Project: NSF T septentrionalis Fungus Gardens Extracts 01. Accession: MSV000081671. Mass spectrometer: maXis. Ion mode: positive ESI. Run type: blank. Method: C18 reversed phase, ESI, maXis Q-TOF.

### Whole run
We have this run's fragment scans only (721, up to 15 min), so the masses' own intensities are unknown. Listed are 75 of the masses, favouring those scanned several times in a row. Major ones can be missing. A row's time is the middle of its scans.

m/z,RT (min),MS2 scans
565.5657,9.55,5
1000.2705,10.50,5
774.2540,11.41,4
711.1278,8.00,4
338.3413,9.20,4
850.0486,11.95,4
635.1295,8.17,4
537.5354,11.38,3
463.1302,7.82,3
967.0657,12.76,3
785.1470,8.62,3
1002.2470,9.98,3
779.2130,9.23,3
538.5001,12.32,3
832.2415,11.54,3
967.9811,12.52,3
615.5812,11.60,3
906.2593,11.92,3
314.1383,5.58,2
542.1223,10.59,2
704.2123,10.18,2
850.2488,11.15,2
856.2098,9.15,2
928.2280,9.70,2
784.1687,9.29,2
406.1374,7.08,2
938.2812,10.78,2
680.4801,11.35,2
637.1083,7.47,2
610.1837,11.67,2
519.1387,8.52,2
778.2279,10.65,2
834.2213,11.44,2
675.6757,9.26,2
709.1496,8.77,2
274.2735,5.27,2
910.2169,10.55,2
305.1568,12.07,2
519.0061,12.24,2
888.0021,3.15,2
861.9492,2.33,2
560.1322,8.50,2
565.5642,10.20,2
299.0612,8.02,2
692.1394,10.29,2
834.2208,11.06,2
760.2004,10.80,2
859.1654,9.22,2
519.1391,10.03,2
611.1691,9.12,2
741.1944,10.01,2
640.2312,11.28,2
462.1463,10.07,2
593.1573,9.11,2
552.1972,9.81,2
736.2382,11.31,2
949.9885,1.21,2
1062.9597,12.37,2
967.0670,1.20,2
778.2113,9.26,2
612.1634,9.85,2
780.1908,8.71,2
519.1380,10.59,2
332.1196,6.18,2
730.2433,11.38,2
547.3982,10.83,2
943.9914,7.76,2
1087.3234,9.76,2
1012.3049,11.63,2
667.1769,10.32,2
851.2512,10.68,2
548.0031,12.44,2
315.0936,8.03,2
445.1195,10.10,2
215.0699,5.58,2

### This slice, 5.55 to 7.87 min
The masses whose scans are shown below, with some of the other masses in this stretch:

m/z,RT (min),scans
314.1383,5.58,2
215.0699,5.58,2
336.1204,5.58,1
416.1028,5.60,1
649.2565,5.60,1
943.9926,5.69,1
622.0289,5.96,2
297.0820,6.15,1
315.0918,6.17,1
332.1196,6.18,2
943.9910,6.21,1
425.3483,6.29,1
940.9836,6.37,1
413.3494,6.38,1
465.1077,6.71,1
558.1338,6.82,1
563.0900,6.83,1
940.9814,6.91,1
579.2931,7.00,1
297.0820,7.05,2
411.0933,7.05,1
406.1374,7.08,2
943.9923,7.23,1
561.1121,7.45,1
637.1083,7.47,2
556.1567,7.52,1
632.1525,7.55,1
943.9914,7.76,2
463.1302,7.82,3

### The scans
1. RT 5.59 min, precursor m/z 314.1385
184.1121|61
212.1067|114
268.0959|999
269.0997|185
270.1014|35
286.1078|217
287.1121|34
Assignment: [M+H]+ of C18H19NO4, probably Coumarin 314, CCOC(=O)c1cc2cc3c4c(c2oc1=O)CCCN4CCC3. Confidence 0.89. Likely class: Coumarins and derivatives.
Annotated peaks: 184.1121 = C13H14N+ | 212.1067 = C14H14NO+ | 268.0959 = C16H14NO3+ (loss of C2H6O) | 286.1078 = C16H16NO4+ (loss of C2H4)
Possible structures for C18H19NO4 [M+H]+ (probability): Coumarin 314, CCOC(=O)c1cc2cc3c4c(c2oc1=O)CCCN4CCC3: 89% | not listed: 11%

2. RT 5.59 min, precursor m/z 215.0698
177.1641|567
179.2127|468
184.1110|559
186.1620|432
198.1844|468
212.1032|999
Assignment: Tentative composition C13H11O3+. Much of the strong signal is not assigned to this ion.

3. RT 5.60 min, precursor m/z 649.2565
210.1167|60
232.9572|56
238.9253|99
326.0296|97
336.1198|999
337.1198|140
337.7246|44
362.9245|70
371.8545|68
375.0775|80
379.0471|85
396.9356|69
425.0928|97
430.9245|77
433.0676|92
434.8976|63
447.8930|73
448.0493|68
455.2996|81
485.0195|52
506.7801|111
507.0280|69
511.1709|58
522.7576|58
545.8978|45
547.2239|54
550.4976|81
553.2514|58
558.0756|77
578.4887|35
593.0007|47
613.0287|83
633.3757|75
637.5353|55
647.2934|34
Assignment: Formula candidates: C26H41N4O15+, score 0.14. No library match.

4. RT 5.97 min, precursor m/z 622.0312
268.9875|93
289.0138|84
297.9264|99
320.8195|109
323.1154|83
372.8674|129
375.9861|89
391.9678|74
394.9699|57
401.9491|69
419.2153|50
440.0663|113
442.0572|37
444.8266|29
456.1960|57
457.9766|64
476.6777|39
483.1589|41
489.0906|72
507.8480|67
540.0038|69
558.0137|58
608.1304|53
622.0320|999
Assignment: Precursor loses CH2O2 + H2O to 558.0137, C12H20O10 to 297.9264. Formula: undetermined. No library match.

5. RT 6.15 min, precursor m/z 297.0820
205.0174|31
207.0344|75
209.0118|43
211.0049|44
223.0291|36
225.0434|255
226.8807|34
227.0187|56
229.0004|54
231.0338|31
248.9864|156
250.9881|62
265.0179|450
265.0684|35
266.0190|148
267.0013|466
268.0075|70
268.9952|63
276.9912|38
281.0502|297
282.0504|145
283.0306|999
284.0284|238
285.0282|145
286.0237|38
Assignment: Likely siloxane background ion. This scan alone may not settle the call. Confidence 0.93.

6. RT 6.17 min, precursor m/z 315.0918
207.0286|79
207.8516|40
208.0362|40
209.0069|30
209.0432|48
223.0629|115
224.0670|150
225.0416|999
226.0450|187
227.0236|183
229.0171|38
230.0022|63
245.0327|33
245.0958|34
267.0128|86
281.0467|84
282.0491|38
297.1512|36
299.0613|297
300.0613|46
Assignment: Likely siloxane background ion. Confidence 0.95.

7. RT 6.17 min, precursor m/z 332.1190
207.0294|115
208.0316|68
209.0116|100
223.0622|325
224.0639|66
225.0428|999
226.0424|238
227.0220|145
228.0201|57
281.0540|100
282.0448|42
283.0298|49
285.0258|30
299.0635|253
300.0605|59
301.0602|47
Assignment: Likely siloxane background ion. Confidence 0.95.

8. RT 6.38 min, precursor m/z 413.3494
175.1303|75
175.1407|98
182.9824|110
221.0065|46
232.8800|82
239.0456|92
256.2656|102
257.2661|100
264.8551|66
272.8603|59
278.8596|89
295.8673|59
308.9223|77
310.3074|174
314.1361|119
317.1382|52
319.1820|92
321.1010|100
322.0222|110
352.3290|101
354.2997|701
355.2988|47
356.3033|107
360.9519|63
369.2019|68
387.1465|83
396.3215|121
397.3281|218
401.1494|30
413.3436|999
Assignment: Formula candidates: C22H45N4O3+, score 0.38. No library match.

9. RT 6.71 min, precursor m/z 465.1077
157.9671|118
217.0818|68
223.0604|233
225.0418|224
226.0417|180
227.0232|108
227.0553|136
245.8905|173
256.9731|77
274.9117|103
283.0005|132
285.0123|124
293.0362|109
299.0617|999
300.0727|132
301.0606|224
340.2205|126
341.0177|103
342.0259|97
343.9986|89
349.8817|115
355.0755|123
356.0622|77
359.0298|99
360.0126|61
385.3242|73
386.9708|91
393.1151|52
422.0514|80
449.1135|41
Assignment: Likely siloxane background ion. Confidence 0.78.

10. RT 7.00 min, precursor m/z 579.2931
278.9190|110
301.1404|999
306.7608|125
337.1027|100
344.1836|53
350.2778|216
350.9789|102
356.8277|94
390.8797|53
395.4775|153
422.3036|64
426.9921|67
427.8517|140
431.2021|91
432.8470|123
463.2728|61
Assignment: Tentative composition C32H44NaO8+. Confidence 0.70.
Annotated peaks: 301.1404 = C16H22NaO4+ | 337.1027 = C18H18NaO5+ | 431.2021 = C22H32NaO7+

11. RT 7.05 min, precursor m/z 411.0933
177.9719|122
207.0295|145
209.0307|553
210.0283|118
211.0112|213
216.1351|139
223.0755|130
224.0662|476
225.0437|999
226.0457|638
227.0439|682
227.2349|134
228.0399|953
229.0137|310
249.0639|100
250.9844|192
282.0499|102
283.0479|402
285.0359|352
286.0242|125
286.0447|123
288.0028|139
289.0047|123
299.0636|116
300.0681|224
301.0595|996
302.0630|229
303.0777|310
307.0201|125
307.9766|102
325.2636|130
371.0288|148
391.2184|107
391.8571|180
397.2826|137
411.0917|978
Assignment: Likely siloxane background ion. Confidence 0.74.

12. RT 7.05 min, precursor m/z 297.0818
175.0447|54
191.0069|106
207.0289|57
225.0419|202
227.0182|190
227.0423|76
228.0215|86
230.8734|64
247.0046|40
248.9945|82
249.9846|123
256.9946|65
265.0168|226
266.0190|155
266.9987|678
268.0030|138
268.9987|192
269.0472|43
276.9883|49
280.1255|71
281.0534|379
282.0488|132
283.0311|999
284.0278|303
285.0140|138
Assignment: Likely siloxane background ion. This scan alone may not settle the call. Confidence 0.93.

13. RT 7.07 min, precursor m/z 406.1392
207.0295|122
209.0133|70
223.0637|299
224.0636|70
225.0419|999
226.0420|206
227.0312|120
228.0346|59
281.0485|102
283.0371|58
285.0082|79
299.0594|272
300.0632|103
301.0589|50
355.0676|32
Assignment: Formula: undetermined. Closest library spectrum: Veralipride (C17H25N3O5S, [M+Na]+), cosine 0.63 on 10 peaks; too weak to name it.

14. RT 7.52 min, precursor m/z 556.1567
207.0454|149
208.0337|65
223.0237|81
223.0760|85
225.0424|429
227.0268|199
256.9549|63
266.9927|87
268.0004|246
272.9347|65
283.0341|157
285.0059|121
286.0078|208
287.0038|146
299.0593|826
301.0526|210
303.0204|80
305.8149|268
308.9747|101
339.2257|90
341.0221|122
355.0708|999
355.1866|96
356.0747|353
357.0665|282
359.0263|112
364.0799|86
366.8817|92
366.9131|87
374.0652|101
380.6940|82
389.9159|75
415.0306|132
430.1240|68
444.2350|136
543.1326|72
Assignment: Likely siloxane background ion. This scan alone may not settle the call. Confidence 0.93.

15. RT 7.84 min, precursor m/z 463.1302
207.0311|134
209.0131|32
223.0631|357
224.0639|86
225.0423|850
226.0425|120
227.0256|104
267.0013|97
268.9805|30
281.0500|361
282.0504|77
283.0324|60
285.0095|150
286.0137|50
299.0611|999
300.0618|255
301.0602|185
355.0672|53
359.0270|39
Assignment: Formula: undetermined. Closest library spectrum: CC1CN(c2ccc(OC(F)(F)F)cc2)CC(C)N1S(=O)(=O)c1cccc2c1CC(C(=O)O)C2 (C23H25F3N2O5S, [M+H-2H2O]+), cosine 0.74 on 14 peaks; too weak to name it.

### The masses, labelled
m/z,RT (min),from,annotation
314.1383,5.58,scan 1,"likely Coumarin 314, C18H19NO4 [M+H]+, usually a lab contaminant"
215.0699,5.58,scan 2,tentatively C13H11O3+ (the spectrum may be mixed)
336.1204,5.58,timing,"probably [M+Na]+ of the molecule that gives 314.1383 (likely Coumarin 314), usually a lab contaminant"
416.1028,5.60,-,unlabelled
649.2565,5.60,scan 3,unlabelled
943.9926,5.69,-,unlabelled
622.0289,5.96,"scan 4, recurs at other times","unlabelled (perhaps background, or a peak's tail)"
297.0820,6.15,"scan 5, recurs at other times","probably a siloxane background ion (perhaps background, or a peak's tail)"
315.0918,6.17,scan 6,probably a siloxane background ion
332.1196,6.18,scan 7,probably a siloxane background ion
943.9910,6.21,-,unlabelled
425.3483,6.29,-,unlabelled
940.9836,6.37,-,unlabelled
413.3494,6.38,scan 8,unlabelled
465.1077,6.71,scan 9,probably a siloxane background ion
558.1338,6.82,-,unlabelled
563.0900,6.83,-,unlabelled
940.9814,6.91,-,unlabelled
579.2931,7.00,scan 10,tentatively C32H44NaO8+
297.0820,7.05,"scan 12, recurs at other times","probably a siloxane background ion (perhaps background, or a peak's tail)"
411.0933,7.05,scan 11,probably a siloxane background ion
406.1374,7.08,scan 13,unlabelled
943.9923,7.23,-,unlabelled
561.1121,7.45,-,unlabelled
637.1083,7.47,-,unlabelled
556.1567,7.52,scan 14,probably a siloxane background ion
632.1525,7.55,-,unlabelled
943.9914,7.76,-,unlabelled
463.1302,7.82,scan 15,unlabelled

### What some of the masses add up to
- At 5.58 min, 2 masses probably come from one molecule, likely Coumarin 314 (C18H19NO4), usually a lab contaminant: 314.1383 [M+H]+ and 336.1204 [M+Na]+.